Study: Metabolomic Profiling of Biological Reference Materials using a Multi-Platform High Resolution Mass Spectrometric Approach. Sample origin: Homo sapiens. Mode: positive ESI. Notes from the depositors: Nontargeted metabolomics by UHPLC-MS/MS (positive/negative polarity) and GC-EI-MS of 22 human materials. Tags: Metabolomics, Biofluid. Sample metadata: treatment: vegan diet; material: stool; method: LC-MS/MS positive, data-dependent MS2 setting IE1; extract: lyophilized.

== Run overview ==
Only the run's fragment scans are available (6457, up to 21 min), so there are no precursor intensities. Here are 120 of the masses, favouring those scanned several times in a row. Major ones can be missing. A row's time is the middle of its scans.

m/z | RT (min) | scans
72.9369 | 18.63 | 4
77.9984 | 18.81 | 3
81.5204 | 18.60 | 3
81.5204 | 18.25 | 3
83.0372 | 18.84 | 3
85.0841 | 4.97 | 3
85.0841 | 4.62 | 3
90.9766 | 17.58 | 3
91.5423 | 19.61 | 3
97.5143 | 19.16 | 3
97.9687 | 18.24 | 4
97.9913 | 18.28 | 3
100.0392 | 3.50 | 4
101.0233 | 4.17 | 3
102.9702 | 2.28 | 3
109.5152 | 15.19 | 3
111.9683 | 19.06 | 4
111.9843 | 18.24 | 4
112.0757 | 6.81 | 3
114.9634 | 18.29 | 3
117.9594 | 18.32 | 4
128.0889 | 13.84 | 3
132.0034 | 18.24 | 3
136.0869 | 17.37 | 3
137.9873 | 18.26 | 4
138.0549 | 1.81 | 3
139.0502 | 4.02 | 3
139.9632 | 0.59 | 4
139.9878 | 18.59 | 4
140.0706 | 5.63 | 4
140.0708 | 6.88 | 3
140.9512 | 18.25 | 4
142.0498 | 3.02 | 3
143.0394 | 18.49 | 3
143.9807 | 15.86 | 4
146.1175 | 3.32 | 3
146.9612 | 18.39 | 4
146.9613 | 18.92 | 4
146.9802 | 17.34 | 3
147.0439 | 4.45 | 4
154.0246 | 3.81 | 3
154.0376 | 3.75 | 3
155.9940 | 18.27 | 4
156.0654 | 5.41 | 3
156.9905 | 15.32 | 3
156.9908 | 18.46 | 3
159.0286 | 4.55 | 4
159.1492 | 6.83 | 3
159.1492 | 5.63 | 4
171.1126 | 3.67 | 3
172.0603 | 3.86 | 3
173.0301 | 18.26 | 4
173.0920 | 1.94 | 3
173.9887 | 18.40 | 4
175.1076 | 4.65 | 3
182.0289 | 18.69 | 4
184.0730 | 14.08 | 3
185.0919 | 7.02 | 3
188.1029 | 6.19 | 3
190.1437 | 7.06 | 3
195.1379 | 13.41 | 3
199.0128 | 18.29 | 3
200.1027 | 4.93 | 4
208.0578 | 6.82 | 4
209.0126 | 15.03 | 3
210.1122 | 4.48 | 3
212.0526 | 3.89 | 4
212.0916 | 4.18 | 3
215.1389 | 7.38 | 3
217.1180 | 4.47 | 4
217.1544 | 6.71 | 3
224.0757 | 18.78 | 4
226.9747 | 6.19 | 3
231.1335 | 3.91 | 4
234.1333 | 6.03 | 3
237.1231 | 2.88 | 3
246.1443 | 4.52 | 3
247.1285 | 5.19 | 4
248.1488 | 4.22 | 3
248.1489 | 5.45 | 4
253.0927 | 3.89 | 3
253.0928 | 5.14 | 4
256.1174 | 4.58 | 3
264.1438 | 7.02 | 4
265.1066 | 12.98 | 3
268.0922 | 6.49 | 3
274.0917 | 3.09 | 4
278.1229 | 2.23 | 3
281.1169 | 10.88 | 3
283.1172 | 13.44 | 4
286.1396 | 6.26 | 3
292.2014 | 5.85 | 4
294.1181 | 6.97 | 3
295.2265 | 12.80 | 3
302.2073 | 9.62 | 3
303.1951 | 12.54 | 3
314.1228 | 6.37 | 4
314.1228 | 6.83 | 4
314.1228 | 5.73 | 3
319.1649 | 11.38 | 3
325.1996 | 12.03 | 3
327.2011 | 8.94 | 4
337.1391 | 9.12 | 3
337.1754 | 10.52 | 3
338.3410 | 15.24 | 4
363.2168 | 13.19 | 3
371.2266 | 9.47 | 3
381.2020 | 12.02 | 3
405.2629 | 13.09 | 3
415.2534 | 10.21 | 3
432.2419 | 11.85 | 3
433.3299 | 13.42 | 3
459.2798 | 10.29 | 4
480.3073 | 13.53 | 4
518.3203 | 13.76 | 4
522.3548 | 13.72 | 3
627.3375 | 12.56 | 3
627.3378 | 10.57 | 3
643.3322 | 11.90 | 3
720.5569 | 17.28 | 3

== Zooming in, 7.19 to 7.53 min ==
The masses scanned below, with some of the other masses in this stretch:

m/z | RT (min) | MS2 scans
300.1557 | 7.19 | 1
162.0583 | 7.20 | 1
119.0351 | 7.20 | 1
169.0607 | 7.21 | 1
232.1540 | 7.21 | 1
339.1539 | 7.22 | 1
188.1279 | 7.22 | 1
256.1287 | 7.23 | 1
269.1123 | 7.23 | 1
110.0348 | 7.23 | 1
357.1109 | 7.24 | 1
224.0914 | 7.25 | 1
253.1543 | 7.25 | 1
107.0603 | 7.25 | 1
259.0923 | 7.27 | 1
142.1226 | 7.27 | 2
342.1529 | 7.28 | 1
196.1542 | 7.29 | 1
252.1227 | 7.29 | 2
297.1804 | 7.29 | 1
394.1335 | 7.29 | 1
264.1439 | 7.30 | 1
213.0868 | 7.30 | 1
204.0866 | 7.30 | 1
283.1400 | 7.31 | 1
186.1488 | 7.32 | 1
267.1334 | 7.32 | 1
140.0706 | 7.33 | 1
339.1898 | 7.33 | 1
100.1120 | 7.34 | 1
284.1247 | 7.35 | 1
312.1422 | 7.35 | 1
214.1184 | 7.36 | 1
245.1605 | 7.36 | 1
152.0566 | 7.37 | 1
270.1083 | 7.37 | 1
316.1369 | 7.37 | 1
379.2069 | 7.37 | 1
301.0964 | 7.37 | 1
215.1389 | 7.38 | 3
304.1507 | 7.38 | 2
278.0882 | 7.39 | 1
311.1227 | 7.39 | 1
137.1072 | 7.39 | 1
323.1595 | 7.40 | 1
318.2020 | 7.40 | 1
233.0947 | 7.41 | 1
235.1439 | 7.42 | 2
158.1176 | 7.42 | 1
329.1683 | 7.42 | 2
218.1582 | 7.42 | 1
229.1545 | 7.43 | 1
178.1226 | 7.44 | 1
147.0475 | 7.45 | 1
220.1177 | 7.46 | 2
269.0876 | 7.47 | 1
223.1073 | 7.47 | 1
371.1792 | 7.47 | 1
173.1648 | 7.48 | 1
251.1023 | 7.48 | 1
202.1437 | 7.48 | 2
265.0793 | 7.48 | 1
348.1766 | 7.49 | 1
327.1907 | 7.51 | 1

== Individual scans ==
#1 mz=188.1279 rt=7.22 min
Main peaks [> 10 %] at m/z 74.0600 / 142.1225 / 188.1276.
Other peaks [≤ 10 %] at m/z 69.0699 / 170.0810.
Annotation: [M+H]+ of C9H17NO3; probably 4-methyl-2-(2-oxopropylamino)pentanoic acid, CC(=O)CNC(CC(C)C)C(=O)O or a near isomer. Class: Carboxylic acids and derivatives.
Fragment ions:
  188.1276 = C9H18NO3+ (precursor)
  142.1225 = C8H16NO+ (loss of CH2O2)
  74.0600 = C3H8NO+

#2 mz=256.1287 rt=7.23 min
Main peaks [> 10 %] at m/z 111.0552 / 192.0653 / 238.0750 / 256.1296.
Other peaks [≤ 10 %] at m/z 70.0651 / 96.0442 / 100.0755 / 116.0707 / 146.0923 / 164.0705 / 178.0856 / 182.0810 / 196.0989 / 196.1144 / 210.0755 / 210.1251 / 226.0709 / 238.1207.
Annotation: Ion C11H18N3O4+, likely [M+H]+ of C11H17N3O4; structure open.
Fragment ions:
  256.1296 = C11H18N3O4+ (precursor)
  210.0755 = C10H12NO4+ (loss of CH6N2)
  192.0653 = C10H10NO3+
  182.0810 = C9H12NO3+ (loss of C2H6N2O)
  178.0856 = C10H12NO2+ (loss of CH6N2O2)
  164.0705 = C9H10NO2+ (loss of C2H8N2O2)
  146.0923 = C5H12N3O2+
  116.0707 = C5H10NO2+
  111.0552 = C5H7N2O+
  96.0442 = C5H6NO+
  70.0651 = C4H8N+

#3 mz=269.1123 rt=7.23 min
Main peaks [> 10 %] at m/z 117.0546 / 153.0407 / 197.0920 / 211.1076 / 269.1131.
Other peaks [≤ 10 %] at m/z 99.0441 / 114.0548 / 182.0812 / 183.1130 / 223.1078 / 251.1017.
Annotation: Best ion formula, uncertain: C12H17N2O5+. A better scan would help confirm this.
Candidates for C12H16N2O5 [M+H]+, with the chance of each:
  20% Cc1cc(=O)c(O)c(CNC(=O)CCC(=O)O)n1C
  7% Cc1ncc(CO)c(CNC(=O)CCC(=O)O)c1O (in silico)
  73% not listed
Fragment ions:
  269.1131 = C12H17N2O5+ (precursor)
  223.1078 = C11H15N2O3+ (loss of CH2O2)
  211.1076 = C10H15N2O3+ (loss of C2H2O2)
  197.0920 = C9H13N2O3+ (loss of C3H4O2)
  117.0546 = C5H9O3+
  99.0441 = C5H7O2+

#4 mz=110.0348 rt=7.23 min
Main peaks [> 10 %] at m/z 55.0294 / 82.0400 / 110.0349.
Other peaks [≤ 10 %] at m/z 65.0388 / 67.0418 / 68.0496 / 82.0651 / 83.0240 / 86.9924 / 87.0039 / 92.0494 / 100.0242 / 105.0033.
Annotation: Ion C4H4N3O+, likely [M+H]+ of C4H3N3O; structure open. A better scan would help confirm this.
Fragment ions:
  110.0349 = C4H4N3O+ (precursor)
  83.0240 = C3H3N2O+ (loss of HCN)
  82.0400 = C3H4N3+ (loss of CO)
  55.0294 = C2H3N2+ (loss of C2HNO)

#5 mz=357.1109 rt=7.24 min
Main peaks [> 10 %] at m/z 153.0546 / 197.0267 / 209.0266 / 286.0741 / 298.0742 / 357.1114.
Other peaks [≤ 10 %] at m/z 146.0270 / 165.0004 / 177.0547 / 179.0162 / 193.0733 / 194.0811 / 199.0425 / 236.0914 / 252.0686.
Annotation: Reads as calcium adduct ion (CaC9H25N4O6S+).

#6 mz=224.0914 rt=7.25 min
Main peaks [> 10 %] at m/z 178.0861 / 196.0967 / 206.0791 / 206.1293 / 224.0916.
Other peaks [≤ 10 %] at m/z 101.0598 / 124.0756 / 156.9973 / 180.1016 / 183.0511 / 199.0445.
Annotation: Ion C11H14NO4+, likely [M+H]+ of C11H13NO4; structure open.
Candidates for C11H13NO4 [M+H]+, with the chance of each:
  17% CC1(C(=O)O)NCCc2cc(O)c(O)cc21
  4% CN1CC(O)c2cc(O)ccc2C1C(=O)O
  79% not listed
Fragment ions:
  224.0916 = C11H14NO4+ (precursor)
  196.0967 = C10H14NO3+ (loss of CO)
  178.0861 = C10H12NO2+ (loss of CH2O2)
  124.0756 = C7H10NO+
  101.0598 = C5H9O2+

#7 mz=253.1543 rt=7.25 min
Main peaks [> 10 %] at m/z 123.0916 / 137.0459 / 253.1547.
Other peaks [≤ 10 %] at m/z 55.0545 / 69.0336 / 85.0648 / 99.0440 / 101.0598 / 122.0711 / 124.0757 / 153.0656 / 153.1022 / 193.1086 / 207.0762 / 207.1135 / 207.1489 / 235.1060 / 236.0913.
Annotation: Best ion formula, uncertain: C13H21N2O3+. A better scan would help confirm this.
Fragment ions:
  253.1547 = C13H21N2O3+ (precursor)
  207.1489 = C12H19N2O+ (loss of CH2O2)
  207.1135 = C11H15N2O2+ (loss of C2H6O)
  153.1022 = C8H13N2O+
  153.0656 = C7H9N2O2+
  124.0757 = C7H10NO+
  123.0916 = C7H11N2+
  101.0598 = C5H9O2+
  99.0440 = C5H7O2+
  85.0648 = C5H9O+
  69.0336 = C4H5O+
  55.0545 = C4H7+

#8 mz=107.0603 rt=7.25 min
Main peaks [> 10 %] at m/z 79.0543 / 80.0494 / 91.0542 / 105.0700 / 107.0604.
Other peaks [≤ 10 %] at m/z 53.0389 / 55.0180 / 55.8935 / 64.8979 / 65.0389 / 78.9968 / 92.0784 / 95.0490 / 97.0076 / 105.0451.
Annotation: Best ion formula, uncertain: C6H7N2+.

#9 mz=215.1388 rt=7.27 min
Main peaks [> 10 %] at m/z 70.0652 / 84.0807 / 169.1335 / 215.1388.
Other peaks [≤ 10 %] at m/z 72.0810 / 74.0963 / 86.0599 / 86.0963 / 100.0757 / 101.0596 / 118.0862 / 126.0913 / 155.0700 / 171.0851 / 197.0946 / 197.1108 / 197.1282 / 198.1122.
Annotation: Tentatively H-Pro-Val-OH, CC(C)C(NC(=O)C1CCCN1)C(=O)O or a related isomer (C10H18N2O3, [M+H]+). Class: Carboxylic acids and derivatives.
Fragment ions:
  215.1388 = C10H19N2O3+ (precursor)
  198.1122 = C10H16NO3+ (loss of NH3)
  197.1282 = C10H17N2O2+ (loss of H2O)
  169.1335 = C9H17N2O+ (loss of CH2O2)
  155.0700 = C8H11O3+ (loss of C2H8N2)
  126.0913 = C7H12NO+ (loss of C3H7NO2)
  118.0862 = C5H12NO2+ (loss of C5H7NO)
  101.0596 = C5H9O2+
  100.0757 = C5H10NO+
  86.0963 = C5H12N+
  86.0599 = C4H8NO+
  84.0807 = C5H10N+
  74.0963 = C4H12N+
  72.0810 = C4H10N+
  70.0652 = C4H8N+

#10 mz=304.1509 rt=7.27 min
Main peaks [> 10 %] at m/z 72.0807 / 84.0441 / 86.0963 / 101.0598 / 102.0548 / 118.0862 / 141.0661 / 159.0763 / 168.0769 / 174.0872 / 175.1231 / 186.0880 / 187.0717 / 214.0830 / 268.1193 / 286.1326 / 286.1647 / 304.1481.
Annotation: Low-mass fragments fit 174.0872 C6H12N3O3+, 168.0769 C7H10N3O2+, 159.0763 C6H11N2O3+, 141.0661 C6H9N2O2+, 118.0862 C5H12NO2+, 102.0548 C4H8NO2+, 101.0598 C5H9O2+, 86.0963 C5H12N+, 84.0441 C4H6NO+, 72.0807 C4H10N+. No confident formula. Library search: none.

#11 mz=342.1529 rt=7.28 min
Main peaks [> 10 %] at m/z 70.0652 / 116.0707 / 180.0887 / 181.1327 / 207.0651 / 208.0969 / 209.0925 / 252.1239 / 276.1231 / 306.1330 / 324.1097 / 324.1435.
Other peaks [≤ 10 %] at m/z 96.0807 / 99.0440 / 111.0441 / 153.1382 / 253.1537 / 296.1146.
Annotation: Precursor loses H2O to 324.1435, 2 H2O to 306.1330. Low-mass fragments fit 153.1382 C9H17N2+, 116.0707 C5H10NO2+, 111.0441 C6H7O2+, 99.0440 C5H7O2+, 96.0807 C6H10N+, 70.0652 C4H8N+. Often a marker: 70.0652 (proline immonium); isomers are possible. No confident formula. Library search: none.

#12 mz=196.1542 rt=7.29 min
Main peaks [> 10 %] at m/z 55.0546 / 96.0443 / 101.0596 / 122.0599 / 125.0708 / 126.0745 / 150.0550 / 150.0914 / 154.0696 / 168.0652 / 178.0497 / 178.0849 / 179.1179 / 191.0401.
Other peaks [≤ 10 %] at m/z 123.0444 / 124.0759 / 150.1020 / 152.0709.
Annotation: Low-mass fragments fit 150.1020 C8H12N3+. No confident formula. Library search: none.

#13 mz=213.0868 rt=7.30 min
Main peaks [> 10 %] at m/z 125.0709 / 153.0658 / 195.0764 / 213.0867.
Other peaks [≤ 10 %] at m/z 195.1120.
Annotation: Tentatively O=C(O)CC1NC(=O)C2CCCN2C1=O or a related isomer (C9H12N2O4, [M+H]+). Class: Carboxylic acids and derivatives.
Fragment ions:
  213.0867 = C9H13N2O4+ (precursor)
  195.0764 = C9H11N2O3+ (loss of H2O)
  153.0658 = C7H9N2O2+ (loss of C2H4O2)
  125.0709 = C6H9N2O+ (loss of C3H4O3)

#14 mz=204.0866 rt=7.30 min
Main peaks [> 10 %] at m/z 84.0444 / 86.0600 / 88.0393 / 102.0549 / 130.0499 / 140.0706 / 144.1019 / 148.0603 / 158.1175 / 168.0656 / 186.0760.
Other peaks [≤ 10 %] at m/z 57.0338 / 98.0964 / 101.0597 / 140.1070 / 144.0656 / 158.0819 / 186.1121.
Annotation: The ion is C8H14NO5+. Class: Carboxylic acids and derivatives.
Fragment ions:
  186.0760 = C8H12NO4+ (loss of H2O)
  168.0656 = C8H10NO3+ (loss of 2 H2O)
  158.0819 = C7H12NO3+ (loss of CH2O2)
  148.0603 = C5H10NO4+ (loss of C3H4O)
  144.0656 = C6H10NO3+ (loss of C2H4O2)
  140.0706 = C7H10NO2+ (loss of CH2O2 + H2O)
  130.0499 = C5H8NO3+ (loss of C3H6O2)
  102.0549 = C4H8NO2+
  88.0393 = C3H6NO2+
  86.0600 = C4H8NO+
  84.0444 = C4H6NO+
  57.0338 = C3H5O+

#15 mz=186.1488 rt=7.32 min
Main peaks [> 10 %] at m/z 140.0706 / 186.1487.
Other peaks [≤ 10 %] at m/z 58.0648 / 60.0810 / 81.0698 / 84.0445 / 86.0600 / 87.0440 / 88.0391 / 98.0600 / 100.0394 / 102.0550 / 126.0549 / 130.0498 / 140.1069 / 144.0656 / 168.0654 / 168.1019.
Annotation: Best ion formula, uncertain: C10H20NO2+.

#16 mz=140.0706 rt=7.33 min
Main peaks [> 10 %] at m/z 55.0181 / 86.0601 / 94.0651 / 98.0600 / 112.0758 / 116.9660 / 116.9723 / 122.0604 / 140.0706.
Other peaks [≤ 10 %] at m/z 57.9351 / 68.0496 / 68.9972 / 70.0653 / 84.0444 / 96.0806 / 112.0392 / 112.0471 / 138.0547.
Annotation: The ion is C7H10NO2+.
Fragment ions:
  140.0706 = C7H10NO2+ (precursor)
  122.0604 = C7H8NO+ (loss of H2O)
  112.0758 = C6H10NO+ (loss of CO)
  112.0392 = C5H6NO2+ (loss of C2H4)
  98.0600 = C5H8NO+ (loss of C2H2O)
  96.0806 = C6H10N+ (loss of CO2)
  94.0651 = C6H8N+ (loss of CH2O2)
  86.0601 = C4H8NO+ (loss of C3H2O)
  84.0444 = C4H6NO+ (loss of C3H4O)
  70.0653 = C4H8N+ (loss of C3H2O2)
  68.9972 = C3HO2+ (loss of C4H9N)
  68.0496 = C4H6N+ (loss of C3H4O2)
  55.0181 = C3H3O+ (loss of C4H7NO)

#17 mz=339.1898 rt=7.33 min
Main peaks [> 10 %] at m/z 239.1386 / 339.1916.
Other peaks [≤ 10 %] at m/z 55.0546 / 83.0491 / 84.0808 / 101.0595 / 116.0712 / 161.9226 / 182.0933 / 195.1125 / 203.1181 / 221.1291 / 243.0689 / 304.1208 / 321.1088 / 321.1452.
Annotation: Low-mass fragments fit 116.0712 C5H10NO2+, 101.0595 C5H9O2+, 84.0808 C5H10N+, 83.0491 C5H7O+, 55.0546 C4H7+. No confident formula. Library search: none.

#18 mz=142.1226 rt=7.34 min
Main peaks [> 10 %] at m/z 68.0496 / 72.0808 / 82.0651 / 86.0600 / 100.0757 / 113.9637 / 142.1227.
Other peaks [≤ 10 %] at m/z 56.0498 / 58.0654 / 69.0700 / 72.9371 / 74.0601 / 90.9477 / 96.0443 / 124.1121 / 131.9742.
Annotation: The ion is C8H16NO+. A better scan would help confirm this.
Fragment ions:
  142.1227 = C8H16NO+ (precursor)
  124.1121 = C8H14N+ (loss of H2O)
  100.0757 = C5H10NO+ (loss of C3H6)
  86.0600 = C4H8NO+ (loss of C4H8)
  82.0651 = C5H8N+ (loss of C3H8O)
  72.0808 = C4H10N+ (loss of C4H6O)
  68.0496 = C4H6N+ (loss of C4H10O)
  58.0654 = C3H8N+ (loss of C5H8O)

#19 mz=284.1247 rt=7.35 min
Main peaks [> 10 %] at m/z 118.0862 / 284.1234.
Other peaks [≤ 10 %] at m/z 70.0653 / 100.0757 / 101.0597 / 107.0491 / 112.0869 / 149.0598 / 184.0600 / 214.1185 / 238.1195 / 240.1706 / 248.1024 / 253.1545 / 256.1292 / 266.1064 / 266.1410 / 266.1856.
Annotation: Precursor loses CO to 256.1292, CH2O2 to 238.1195. Low-mass fragments fit 118.0862 C5H12NO2+, 112.0869 C5H10N3+, 107.0491 C7H7O+, 101.0597 C5H9O2+, 100.0757 C5H10NO+, 70.0653 C4H8N+. Formula candidates: C12H18N3O5+, score 0.26. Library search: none.

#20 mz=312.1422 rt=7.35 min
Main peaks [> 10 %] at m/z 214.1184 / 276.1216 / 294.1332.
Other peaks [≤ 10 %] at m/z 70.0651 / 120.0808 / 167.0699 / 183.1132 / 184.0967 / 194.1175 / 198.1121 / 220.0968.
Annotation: Precursor loses 2 H2O to 276.1216. Low-mass fragments fit 120.0808 C8H10N+, 70.0651 C4H8N+. No confident formula. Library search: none.

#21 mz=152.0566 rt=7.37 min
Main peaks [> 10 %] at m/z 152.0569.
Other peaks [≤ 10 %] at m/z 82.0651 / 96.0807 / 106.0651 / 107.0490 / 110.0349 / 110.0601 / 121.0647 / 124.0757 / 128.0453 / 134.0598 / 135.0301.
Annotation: The ion is C5H6N5O+.

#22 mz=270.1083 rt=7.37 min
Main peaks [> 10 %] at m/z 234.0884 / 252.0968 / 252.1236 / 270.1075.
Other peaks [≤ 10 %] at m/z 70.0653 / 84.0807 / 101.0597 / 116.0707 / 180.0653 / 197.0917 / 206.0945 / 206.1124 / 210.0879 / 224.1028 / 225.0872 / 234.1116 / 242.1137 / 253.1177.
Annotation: Ion C11H16N3O5+, likely [M+H]+ of C11H15N3O5; structure open.

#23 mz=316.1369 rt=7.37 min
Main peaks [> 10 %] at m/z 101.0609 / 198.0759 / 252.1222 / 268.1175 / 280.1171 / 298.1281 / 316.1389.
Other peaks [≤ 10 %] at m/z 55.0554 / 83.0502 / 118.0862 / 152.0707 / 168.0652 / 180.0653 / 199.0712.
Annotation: Precursor loses 2 H2O to 280.1171, CH2O2 + H2O to 252.1222. Low-mass fragments fit 152.0707 C8H10NO2+. No confident formula. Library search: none.

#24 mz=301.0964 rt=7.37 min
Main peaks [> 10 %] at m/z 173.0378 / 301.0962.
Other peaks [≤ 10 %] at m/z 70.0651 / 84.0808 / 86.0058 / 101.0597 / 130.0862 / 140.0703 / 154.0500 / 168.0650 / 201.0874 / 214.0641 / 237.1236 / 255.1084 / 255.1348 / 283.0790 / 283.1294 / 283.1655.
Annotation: Formula candidates: C11H17N4O4S+, score 0.70. Top candidate: [M+H]+ of C11H16N4O4S. Assuming C11H17N4O4S+: peaks explained: 255.1084 C10H15N4O4+, 214.0641 C8H12N3O2S+, 201.0874 C8H13N2O4+, 173.0378 C6H9N2O2S+, 168.0650 C8H10NO3+, 154.0500 C7H8NO3+, 140.0703 C7H10NO2+, 130.0862 C6H12NO2+, 101.0597 C5H9O2+, 86.0058 C3H4NS+, 84.0808 C5H10N+, 70.0651 C4H8N+. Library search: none.

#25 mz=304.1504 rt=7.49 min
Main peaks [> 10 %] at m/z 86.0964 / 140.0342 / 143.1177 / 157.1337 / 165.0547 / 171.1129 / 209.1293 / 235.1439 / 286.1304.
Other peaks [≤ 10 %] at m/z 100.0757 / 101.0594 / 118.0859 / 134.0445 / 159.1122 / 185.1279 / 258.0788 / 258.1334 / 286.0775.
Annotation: Best ion formula, uncertain: C12H22N3O6+.
Candidates for C12H21N3O6 [M+H]+, with the chance of each:
  16% Gly-Leu-Asp, CC(C)CC(NC(=O)CN)C(=O)NC(CC(=O)O)C(=O)O
  11% Gly-Ile-Asp, CCC(C)C(NC(=O)CN)C(=O)NC(CC(=O)O)C(=O)O
  10% Leu-Gly-Asp, CC(C)CC(N)C(=O)NCC(=O)NC(CC(=O)O)C(=O)O
  4% Ile-Gly-Asp, CCC(C)C(N)C(=O)NCC(=O)NC(CC(=O)O)C(=O)O
  59% not listed
Fragment ions:
  209.1293 = C11H17N2O2+ (loss of CH5NO4)
  185.1279 = C9H17N2O2+
  171.1129 = C8H15N2O2+
  165.0547 = C9H9O3+
  159.1122 = C7H15N2O2+
  157.1337 = C8H17N2O+
  143.1177 = C7H15N2O+
  140.0342 = C6H6NO3+
  134.0445 = C4H8NO4+
  118.0859 = C5H12NO2+
  101.0594 = C5H9O2+
  100.0757 = C5H10NO+
  86.0964 = C5H12N+

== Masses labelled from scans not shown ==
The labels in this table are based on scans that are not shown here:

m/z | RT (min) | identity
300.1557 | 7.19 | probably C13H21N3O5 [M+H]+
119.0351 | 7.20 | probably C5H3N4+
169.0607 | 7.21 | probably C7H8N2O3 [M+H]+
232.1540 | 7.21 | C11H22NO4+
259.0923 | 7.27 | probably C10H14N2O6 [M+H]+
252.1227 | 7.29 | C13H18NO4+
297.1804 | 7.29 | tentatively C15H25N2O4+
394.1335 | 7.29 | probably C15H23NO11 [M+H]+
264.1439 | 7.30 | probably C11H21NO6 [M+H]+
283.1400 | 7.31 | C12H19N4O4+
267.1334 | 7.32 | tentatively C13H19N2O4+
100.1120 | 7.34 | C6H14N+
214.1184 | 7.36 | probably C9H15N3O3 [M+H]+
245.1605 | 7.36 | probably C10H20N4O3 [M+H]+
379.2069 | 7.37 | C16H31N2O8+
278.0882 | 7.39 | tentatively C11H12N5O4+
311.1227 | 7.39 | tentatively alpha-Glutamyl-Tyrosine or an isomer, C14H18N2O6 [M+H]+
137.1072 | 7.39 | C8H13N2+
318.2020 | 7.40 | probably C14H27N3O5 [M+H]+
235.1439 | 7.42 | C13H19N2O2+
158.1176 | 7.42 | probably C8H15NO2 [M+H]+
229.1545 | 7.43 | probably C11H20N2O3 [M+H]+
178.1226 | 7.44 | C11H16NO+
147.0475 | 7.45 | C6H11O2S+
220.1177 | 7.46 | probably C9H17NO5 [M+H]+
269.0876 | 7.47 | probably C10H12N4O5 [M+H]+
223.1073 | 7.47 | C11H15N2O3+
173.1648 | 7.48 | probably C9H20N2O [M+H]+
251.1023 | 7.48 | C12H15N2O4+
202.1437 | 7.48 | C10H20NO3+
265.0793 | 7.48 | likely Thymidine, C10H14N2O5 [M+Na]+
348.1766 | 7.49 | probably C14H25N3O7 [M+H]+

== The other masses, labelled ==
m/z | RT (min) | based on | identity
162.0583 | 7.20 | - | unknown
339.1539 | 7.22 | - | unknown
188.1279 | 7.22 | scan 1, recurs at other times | likely 4-methyl-2-(2-oxopropylamino)pentanoic acid or an isomer, C9H17NO3 [M+H]+ (perhaps background, or a peak's tail)
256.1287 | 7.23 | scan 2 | probably C11H17N3O4 [M+H]+
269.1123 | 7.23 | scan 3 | tentatively C12H17N2O5+
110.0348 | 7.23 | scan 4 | probably C4H3N3O [M+H]+
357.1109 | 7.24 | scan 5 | probably a calcium adduct ion
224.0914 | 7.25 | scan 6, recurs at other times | probably C11H13NO4 [M+H]+ (perhaps background, or a peak's tail)
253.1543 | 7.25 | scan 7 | tentatively C13H21N2O3+
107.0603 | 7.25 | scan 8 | tentatively C6H7N2+
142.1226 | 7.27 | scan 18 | probably C8H16NO+
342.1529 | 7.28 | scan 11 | unknown
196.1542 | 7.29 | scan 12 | unknown
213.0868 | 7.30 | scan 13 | tentatively O=C(O)CC1NC(=O)C2CCCN2C1=O or an isomer, C9H12N2O4 [M+H]+
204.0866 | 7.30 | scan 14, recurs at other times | C8H14NO5+ (perhaps background, or a peak's tail)
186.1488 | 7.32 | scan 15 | tentatively C10H20NO2+
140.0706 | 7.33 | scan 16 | C7H10NO2+
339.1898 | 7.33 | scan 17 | unknown
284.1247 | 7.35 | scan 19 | unknown
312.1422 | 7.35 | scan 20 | unknown
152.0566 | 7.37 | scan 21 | probably C5H6N5O+
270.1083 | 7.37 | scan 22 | probably C11H15N3O5 [M+H]+
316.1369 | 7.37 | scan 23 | unknown
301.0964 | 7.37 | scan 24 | unknown
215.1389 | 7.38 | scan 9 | tentatively H-Pro-Val-OH or an isomer, C10H18N2O3 [M+H]+
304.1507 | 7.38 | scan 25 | tentatively C12H22N3O6+
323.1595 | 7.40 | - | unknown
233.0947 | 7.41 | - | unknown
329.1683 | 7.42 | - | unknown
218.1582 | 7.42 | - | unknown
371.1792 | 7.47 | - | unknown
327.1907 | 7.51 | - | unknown